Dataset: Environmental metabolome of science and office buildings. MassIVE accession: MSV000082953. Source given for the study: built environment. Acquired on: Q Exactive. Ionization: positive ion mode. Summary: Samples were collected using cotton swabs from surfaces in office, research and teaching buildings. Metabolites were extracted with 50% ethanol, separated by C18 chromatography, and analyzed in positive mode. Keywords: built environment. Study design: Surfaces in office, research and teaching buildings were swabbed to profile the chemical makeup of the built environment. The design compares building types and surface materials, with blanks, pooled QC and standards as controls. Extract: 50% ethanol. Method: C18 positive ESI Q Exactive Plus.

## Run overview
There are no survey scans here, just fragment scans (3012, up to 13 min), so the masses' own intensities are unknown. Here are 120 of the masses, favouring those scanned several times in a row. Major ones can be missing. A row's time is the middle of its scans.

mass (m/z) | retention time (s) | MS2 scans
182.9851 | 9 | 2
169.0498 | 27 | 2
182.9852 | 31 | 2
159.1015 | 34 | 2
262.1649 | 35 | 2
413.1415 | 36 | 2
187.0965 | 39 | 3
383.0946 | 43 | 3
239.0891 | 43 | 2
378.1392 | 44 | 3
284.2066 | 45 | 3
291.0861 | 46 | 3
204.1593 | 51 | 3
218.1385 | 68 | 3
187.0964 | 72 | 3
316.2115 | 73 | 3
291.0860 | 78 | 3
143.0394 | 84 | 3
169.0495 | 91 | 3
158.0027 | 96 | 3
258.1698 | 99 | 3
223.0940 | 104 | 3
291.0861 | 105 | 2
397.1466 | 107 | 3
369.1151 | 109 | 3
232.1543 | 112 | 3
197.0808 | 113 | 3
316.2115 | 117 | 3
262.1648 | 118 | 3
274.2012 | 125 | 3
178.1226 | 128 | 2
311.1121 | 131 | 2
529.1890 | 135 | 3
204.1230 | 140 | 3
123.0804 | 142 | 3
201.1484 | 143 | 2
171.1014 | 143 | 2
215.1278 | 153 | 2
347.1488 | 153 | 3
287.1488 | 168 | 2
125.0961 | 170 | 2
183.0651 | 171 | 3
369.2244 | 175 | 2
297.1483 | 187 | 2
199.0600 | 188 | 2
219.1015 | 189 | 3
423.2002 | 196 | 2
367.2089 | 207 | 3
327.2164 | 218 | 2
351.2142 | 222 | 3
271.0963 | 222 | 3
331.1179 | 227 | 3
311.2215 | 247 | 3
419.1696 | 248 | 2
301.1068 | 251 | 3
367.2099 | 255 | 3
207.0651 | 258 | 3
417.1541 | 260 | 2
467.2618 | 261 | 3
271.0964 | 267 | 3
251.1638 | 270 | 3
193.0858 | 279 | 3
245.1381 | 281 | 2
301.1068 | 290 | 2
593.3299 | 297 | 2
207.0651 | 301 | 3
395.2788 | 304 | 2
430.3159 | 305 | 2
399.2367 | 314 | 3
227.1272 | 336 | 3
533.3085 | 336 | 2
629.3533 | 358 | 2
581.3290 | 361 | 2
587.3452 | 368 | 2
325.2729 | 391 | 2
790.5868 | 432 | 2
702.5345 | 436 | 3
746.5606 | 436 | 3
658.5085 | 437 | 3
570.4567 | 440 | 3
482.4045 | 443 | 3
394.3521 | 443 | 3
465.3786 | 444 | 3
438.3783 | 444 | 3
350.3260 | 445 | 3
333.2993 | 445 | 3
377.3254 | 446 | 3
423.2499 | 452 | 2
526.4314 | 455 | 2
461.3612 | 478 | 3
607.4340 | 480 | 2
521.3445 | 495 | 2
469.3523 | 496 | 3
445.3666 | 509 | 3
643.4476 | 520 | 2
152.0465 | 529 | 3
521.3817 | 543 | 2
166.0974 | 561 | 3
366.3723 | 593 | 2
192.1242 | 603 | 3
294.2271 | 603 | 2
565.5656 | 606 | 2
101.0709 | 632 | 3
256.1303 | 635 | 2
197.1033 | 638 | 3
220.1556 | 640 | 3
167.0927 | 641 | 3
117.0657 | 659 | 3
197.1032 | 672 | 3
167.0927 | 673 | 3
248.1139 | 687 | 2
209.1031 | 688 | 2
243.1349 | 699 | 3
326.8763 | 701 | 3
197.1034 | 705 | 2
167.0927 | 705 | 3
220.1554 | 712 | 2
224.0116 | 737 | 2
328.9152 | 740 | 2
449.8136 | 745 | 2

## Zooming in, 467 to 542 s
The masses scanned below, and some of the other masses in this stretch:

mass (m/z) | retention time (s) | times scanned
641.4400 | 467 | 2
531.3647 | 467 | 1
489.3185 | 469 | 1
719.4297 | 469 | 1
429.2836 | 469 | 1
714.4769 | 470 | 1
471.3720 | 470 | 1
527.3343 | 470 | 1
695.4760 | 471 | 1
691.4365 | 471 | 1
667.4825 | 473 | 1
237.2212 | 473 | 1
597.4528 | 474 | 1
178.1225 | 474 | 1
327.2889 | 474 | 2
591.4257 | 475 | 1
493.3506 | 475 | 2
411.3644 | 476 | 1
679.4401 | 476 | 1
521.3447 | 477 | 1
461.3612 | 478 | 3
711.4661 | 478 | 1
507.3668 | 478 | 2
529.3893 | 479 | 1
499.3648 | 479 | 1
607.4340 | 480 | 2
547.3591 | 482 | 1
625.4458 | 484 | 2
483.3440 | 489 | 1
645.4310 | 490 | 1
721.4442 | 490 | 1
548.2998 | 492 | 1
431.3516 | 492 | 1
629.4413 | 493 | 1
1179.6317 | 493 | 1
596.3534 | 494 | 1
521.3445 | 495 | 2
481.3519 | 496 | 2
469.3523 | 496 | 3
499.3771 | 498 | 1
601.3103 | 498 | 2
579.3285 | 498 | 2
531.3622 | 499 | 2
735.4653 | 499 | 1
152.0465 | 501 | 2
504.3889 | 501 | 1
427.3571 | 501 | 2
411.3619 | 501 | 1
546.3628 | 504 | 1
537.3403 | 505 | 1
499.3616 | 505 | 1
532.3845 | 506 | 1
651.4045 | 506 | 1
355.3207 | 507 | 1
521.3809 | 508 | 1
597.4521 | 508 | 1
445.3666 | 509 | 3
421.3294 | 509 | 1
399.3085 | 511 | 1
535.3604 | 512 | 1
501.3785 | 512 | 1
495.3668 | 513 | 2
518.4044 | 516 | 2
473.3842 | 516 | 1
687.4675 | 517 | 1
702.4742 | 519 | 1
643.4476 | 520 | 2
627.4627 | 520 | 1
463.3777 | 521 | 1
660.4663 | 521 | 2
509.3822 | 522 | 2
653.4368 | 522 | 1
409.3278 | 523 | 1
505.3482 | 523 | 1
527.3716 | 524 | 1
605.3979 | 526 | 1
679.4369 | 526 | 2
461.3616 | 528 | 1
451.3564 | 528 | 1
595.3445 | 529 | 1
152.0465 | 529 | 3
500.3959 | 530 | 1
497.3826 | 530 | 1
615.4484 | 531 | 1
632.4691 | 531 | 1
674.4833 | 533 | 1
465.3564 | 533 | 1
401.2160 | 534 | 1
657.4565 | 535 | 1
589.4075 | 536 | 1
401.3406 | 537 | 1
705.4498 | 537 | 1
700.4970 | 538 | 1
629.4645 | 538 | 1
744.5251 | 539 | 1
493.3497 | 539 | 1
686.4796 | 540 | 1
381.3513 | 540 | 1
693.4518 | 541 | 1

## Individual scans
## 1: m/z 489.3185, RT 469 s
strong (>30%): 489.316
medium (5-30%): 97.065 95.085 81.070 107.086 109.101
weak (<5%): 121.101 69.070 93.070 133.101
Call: Small ions: 133.101 C10H13+, 109.101 C8H13+, 107.086 C8H11+, 97.065 C6H9O+, 95.085 C7H11+, 93.070 C7H9+, 81.070 C6H9+, 69.070 C5H9+. Formula candidates: C27H46NaO6+ 0.22.

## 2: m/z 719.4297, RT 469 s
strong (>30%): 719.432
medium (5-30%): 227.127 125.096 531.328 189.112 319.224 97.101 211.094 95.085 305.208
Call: Small ions: 97.101 C7H13+, 95.085 C7H11+.

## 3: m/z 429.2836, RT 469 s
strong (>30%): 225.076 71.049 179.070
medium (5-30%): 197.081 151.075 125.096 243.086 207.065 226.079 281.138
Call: Likely formula C23H40O7 ([M+H]+, ion C23H41O7+).
Assigned peaks:
  71.049 C4H7O+
  151.075 C9H11O2+
  179.070 C10H11O3+
  197.081 C10H13O4+
  207.065 C11H11O4+
  225.076 C11H13O5+
  243.086 C11H15O6+

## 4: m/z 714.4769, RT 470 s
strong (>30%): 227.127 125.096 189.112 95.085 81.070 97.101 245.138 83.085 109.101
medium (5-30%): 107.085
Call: Ion formula probably C38H68NO11+.
Assigned peaks:
  81.070 C6H9+
  83.085 C6H11+
  95.085 C7H11+
  97.101 C7H13+
  107.085 C8H11+
  109.101 C8H13+
  189.112 C9H17O4+
  227.127 C12H19O4+
  245.138 C12H21O5+

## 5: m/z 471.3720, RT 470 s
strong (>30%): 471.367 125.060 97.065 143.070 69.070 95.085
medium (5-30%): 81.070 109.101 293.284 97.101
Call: Small ions: 143.070 C7H11O3+, 125.060 C7H9O2+, 109.101 C8H13+, 97.101 C7H13+, 97.065 C6H9O+, 95.085 C7H11+, 81.070 C6H9+, 69.070 C5H9+.

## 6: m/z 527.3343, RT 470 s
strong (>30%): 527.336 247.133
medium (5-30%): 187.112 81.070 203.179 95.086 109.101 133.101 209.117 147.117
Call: Ion formula probably C32H47O6+.
Assigned peaks:
  81.070 C6H9+
  95.086 C7H11+
  109.101 C8H13+
  133.101 C10H13+
  147.117 C11H15+
  187.112 C13H15O+
  203.179 C15H23+
  209.117 C12H17O3+
  247.133 C15H19O3+
  527.336 precursor

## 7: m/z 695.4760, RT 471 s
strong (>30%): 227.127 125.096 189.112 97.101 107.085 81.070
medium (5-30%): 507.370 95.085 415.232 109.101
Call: Small ions: 109.101 C8H13+, 107.085 C8H11+, 97.101 C7H13+, 95.085 C7H11+, 81.070 C6H9+.

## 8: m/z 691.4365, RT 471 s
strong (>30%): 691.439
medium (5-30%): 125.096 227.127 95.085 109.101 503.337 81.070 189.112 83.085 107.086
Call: Small ions: 109.101 C8H13+, 107.086 C8H11+, 95.085 C7H11+, 83.085 C6H11+, 81.070 C6H9+. Formula candidates: C34H63N2O12+ 0.29.

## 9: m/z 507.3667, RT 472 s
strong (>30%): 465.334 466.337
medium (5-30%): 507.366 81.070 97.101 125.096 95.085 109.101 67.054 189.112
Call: Ion formula probably C30H51O6+. A better scan would help confirm this. Some main peaks are unassigned, so the spectrum may be mixed.

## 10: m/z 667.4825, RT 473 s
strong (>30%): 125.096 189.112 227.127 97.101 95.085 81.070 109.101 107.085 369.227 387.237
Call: Small ions: 109.101 C8H13+, 107.085 C8H11+, 97.101 C7H13+, 95.085 C7H11+, 81.070 C6H9+. Formula candidates: C37H68N2O6P+ 0.08.

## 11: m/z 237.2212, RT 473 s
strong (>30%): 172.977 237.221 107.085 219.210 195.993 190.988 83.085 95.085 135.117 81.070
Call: Ion formula C16H29O+; adduct and structure open.
Assigned peaks:
  81.070 C6H9+
  83.085 C6H11+
  95.085 C7H11+
  107.085 C8H11+
  135.117 C10H15+
  219.210 C16H27+ (H2O lost)
  237.221 precursor

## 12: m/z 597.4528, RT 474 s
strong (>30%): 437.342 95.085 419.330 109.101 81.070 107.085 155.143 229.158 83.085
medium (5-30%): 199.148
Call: Small ions: 155.143 C10H19O+, 109.101 C8H13+, 107.085 C8H11+, 95.085 C7H11+, 83.085 C6H11+, 81.070 C6H9+.

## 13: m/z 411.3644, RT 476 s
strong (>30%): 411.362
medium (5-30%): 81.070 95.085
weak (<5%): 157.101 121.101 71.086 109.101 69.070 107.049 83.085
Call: Small ions: 157.101 C12H13+, 109.101 C8H13+, 107.049 C7H7O+, 95.085 C7H11+, 83.085 C6H11+, 81.070 C6H9+, 71.086 C5H11+, 69.070 C5H9+. Formula candidates: C26H51OS+ 0.36.

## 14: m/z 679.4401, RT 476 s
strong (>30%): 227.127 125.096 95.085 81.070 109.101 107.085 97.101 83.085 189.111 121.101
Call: Ion formula probably C33H68KO11+. This ion alone may not settle the call.
Assigned peaks:
  81.070 C6H9+
  83.085 C6H11+
  95.085 C7H11+
  97.101 C7H13+
  107.085 C8H11+
  109.101 C8H13+
  189.111 C9H17O4+
  227.127 C12H19O4+

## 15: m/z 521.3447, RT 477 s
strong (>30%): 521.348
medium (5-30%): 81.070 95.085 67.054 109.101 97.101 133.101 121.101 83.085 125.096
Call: Small ions: 133.101 C10H13+, 109.101 C8H13+, 97.101 C7H13+, 95.085 C7H11+, 83.085 C6H11+, 81.070 C6H9+, 67.054 C5H7+. Formula candidates: C28H50NaO7+ 0.34; C34H49O2S+ 0.29.

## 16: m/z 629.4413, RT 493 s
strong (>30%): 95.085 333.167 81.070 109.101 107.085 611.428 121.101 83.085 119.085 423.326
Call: Small ions: 119.085 C9H11+, 109.101 C8H13+, 107.085 C8H11+, 95.085 C7H11+, 83.085 C6H11+, 81.070 C6H9+.

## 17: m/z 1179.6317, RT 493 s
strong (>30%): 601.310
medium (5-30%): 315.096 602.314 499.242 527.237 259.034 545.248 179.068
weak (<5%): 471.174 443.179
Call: Ion formula C56H102NaO20P2+; adduct and structure open. This ion alone may not settle the call. Some main peaks are unassigned, so the spectrum may be mixed.

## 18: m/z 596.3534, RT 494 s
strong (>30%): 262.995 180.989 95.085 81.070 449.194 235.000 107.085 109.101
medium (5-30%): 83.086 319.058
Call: Small ions: 109.101 C8H13+, 107.085 C8H11+, 95.085 C7H11+, 83.086 C6H11+, 81.070 C6H9+.

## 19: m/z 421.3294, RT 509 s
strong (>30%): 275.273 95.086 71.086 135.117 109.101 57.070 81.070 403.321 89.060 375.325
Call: Ion formula probably C24H46NaO4+. This ion alone may not settle the call.
Assigned peaks:
  57.070 C4H9+
  71.086 C5H11+
  81.070 C6H9+
  95.086 C7H11+
  109.101 C8H13+
  135.117 C10H15+
  275.273 C20H35+

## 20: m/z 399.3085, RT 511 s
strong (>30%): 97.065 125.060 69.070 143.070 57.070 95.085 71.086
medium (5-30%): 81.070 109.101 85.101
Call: Ion formula probably C23H43O5+.
Assigned peaks:
  57.070 C4H9+
  69.070 C5H9+
  71.086 C5H11+
  81.070 C6H9+
  85.101 C6H13+
  95.085 C7H11+
  97.065 C6H9O+
  109.101 C8H13+
  125.060 C7H9O2+
  143.070 C7H11O3+

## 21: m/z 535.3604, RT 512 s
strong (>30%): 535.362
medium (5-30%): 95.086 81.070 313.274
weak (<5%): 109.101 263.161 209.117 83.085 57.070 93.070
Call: Small ions: 109.101 C8H13+, 95.086 C7H11+, 93.070 C7H9+, 83.085 C6H11+, 81.070 C6H9+, 57.070 C4H9+. Formula candidates: C29H52NaO7+ 0.30.

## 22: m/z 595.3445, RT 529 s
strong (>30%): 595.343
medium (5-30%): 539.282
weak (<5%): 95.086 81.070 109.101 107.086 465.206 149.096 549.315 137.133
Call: Neutral losses: C4H8 to 539.282. Small ions: 149.096 C10H13O+, 137.133 C10H17+, 109.101 C8H13+, 107.086 C8H11+, 95.086 C7H11+, 81.070 C6H9+. Formula candidates: C30H52NaO10+ 0.22.

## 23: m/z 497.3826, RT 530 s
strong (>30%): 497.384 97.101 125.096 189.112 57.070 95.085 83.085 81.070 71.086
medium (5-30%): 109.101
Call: Formula candidates: C29H53O6+ 0.88. If right, neutral C29H52O6, [M+H]+. If C29H53O6+: assigned product ions: 189.112 C9H17O4+, 109.101 C8H13+, 97.101 C7H13+, 95.085 C7H11+, 83.085 C6H11+, 81.070 C6H9+, 71.086 C5H11+, 57.070 C4H9+.

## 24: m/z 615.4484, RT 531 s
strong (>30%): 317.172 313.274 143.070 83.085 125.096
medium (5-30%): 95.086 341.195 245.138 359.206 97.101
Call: Ion formula probably C34H63O9+. This ion alone may not settle the call.
Assigned peaks:
  83.085 C6H11+
  95.086 C7H11+
  97.101 C7H13+
  143.070 C7H11O3+
  245.138 C12H21O5+
  313.274 C19H37O3+
  341.195 C18H29O6+
  359.206 C18H31O7+

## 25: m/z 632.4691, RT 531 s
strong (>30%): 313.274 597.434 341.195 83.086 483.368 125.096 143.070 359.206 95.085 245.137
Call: Small ions: 143.070 C7H11O3+, 95.085 C7H11+, 83.086 C6H11+.

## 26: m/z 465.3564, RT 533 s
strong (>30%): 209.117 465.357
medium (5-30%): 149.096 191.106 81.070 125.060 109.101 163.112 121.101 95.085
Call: Formula candidates: C28H49O5+ 0.89. If right, neutral C28H48O5, [M+H]+. If C28H49O5+: assigned ions: 209.117 C12H17O3+, 191.106 C12H15O2+, 163.112 C11H15O+, 149.096 C10H13O+, 125.060 C7H9O2+, 109.101 C8H13+, 95.085 C7H11+, 81.070 C6H9+.

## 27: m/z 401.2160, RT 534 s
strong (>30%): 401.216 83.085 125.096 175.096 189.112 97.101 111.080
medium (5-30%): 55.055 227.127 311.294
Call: Ion formula probably C20H33O8+.
Assigned peaks:
  55.055 C4H7+
  83.085 C6H11+
  97.101 C7H13+
  111.080 C7H11O+
  175.096 C8H15O4+
  189.112 C9H17O4+
  227.127 C12H19O4+
  401.216 precursor

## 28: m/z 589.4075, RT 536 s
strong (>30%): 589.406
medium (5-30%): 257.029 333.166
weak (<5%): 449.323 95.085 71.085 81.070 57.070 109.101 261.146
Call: Ion formula probably C33H58NaO7+. A better scan would help confirm this.
Assigned peaks:
  57.070 C4H9+
  71.085 C5H11+
  81.070 C6H9+
  95.085 C7H11+
  109.101 C8H13+
  261.146 C14H22NaO3+
  333.166 C17H26NaO5+
  449.323 C25H46NaO5+
  589.406 precursor

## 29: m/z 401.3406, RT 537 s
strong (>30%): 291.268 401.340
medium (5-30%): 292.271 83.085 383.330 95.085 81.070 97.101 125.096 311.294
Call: Ion formula C27H45O2+; adduct and structure open. Class: Steroids and steroid derivatives.
Assigned peaks:
  81.070 C6H9+
  83.085 C6H11+
  95.085 C7H11+
  97.101 C7H13+
  291.268 C20H35O+
  311.294 C20H39O2+ (C7H6 lost)
  383.330 C27H43O+ (H2O lost)
  401.340 precursor

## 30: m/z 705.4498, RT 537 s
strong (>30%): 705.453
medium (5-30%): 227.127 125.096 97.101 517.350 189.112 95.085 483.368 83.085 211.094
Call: Small ions: 97.101 C7H13+, 95.085 C7H11+, 83.085 C6H11+.

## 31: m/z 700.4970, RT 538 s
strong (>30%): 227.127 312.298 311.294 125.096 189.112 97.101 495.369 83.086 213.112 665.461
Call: Ion formula probably C38H70NO10+.
Assigned peaks:
  83.086 C6H11+
  97.101 C7H13+
  189.112 C9H17O4+
  213.112 C11H17O4+
  227.127 C12H19O4+
  311.294 C20H39O2+
  495.369 C29H51O6+
  665.461 C38H65O9+ (H2O + NH3 lost)

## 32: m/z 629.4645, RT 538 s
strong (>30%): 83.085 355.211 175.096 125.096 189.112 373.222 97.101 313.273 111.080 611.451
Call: Ion formula probably C35H65O9+.
Assigned peaks:
  83.085 C6H11+
  97.101 C7H13+
  111.080 C7H11O+
  175.096 C8H15O4+
  189.112 C9H17O4+
  313.273 C19H37O3+
  355.211 C19H31O6+
  373.222 C19H33O7+
  611.451 C35H63O8+ (H2O lost)

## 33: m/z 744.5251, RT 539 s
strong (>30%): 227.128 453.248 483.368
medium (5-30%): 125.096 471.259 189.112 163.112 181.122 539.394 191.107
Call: Ion formula probably C40H74NO11+.
Assigned peaks:
  163.112 C11H15O+
  181.122 C11H17O2+
  189.112 C9H17O4+
  191.107 C12H15O2+
  227.128 C12H19O4+
  471.259 C24H39O9+
  483.368 C28H51O6+
  539.394 C31H55O7+

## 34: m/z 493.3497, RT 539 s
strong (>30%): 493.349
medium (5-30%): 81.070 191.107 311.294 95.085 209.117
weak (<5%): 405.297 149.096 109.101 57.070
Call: Ion formula probably C27H50NaO6+. A better scan would help confirm this.
Assigned peaks:
  57.070 C4H9+
  81.070 C6H9+
  95.085 C7H11+
  109.101 C8H13+
  149.096 C10H13O+
  191.107 C12H15O2+
  209.117 C12H17O3+
  311.294 C20H39O2+
  405.297 C23H42NaO4+ (C4H8O2 lost)
  493.349 precursor

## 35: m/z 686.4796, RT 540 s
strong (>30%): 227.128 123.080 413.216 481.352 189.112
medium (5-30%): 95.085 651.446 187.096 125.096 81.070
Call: Ion formula probably C37H68NO10+.
Assigned peaks:
  81.070 C6H9+
  95.085 C7H11+
  187.096 C9H15O4+
  189.112 C9H17O4+
  227.128 C12H19O4+
  413.216 C21H33O8+
  481.352 C28H49O6+
  651.446 C37H63O9+ (H2O + NH3 lost)

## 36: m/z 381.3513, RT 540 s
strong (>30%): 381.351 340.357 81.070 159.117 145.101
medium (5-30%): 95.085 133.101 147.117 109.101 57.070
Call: Likely formula C28H48O2 ([M+H-2H2O]+, ion C28H45+). Class: Steroids and steroid derivatives.
Assigned peaks:
  57.070 C4H9+
  81.070 C6H9+
  95.085 C7H11+
  109.101 C8H13+
  133.101 C10H13+
  145.101 C11H13+
  147.117 C11H15+
  159.117 C12H15+
  381.351 precursor
Structure candidates for C28H48O2 [M+H-2H2O]+, most likely first:
  CC(C)C(C)CCC(C)C1CCC2C3C(O)C=C4CC(O)CCC4(C)C3CCC12C: 0.10
  other: 0.90

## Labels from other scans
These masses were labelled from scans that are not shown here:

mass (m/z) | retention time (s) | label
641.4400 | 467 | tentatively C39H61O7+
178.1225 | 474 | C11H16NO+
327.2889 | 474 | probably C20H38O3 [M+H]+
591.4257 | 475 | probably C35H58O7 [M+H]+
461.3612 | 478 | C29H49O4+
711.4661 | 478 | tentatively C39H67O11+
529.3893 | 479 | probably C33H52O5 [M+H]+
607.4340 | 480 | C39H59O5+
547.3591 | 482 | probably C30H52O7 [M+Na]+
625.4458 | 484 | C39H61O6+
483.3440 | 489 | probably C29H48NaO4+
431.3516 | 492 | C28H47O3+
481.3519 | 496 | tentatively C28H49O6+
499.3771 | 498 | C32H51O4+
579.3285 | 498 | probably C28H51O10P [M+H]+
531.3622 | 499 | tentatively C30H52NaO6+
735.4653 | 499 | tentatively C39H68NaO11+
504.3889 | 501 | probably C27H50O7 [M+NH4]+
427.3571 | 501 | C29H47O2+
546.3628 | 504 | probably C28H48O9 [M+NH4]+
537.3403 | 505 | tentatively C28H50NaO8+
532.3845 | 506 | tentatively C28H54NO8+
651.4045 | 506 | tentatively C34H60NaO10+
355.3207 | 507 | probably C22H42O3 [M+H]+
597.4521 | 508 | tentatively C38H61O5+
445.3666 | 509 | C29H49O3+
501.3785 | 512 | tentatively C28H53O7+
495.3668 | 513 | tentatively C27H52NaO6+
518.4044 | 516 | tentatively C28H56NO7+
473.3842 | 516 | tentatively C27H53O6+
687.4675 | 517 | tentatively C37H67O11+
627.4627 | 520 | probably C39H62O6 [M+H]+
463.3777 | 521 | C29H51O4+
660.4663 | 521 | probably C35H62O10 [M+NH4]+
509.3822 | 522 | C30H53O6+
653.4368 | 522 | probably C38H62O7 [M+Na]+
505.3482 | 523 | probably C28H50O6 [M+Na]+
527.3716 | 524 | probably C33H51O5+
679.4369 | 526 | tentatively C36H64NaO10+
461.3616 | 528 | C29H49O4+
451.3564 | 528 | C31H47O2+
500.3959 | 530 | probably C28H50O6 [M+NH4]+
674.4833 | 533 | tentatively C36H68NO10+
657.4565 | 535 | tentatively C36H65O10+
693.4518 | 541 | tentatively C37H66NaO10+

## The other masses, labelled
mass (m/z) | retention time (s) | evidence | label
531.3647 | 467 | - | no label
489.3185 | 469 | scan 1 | no label
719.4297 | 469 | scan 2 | no label
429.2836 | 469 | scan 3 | probably C23H40O7 [M+H]+
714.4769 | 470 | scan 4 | tentatively C38H68NO11+
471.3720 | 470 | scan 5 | no label
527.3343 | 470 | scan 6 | tentatively C32H47O6+
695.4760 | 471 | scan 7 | no label
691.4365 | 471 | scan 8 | no label
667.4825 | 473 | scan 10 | no label
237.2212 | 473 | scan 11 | C16H29O+
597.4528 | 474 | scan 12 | no label
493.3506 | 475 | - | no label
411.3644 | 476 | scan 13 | no label
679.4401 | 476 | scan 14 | tentatively C33H68KO11+
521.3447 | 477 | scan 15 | no label
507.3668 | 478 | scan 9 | tentatively C30H51O6+ (the spectrum may be mixed)
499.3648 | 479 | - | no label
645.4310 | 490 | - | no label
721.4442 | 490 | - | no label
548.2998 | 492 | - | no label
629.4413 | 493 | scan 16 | no label
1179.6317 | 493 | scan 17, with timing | probably [2M+Na]+ of the molecule that gives 579.3285 (C28H51O10P)
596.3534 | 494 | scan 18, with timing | probably [M+NH4]+ of the molecule that gives 579.3285 (C28H51O10P)
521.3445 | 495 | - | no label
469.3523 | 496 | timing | probably [M+H-H2O]+ of the molecule that gives 504.3889 (C27H50O7)
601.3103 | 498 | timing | probably [M+Na]+ of the molecule that gives 579.3285 (C28H51O10P)
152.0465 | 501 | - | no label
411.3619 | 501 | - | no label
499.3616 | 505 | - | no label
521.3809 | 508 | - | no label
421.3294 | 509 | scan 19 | tentatively C24H46NaO4+
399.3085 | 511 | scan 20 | tentatively C23H43O5+
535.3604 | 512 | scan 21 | no label
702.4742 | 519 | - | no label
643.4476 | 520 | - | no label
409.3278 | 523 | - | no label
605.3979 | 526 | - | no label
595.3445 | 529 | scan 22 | no label
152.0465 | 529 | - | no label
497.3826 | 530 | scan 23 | no label
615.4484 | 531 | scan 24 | tentatively C34H63O9+
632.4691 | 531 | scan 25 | no label
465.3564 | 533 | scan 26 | no label
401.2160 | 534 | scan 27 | tentatively C20H33O8+
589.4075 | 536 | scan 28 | tentatively C33H58NaO7+
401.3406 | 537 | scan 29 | C27H45O2+
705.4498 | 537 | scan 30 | no label
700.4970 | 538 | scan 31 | tentatively C38H70NO10+
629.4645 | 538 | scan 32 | tentatively C35H65O9+
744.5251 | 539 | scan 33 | tentatively C40H74NO11+
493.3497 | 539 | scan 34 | tentatively C27H50NaO6+
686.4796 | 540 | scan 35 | tentatively C37H68NO10+
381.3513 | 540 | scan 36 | probably C28H48O2 [M+H-2H2O]+

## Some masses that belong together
- At 498 s, 4 masses probably come from one molecule, C28H51O10P: 579.3285 [M+H]+, 601.3103 [M+Na]+, 596.3534 [M+NH4]+ and 1179.6317 [2M+Na]+.
- At 501 s, 2 masses probably come from one molecule, C27H50O7: 504.3889 [M+NH4]+ and 469.3523 [M+H-H2O]+.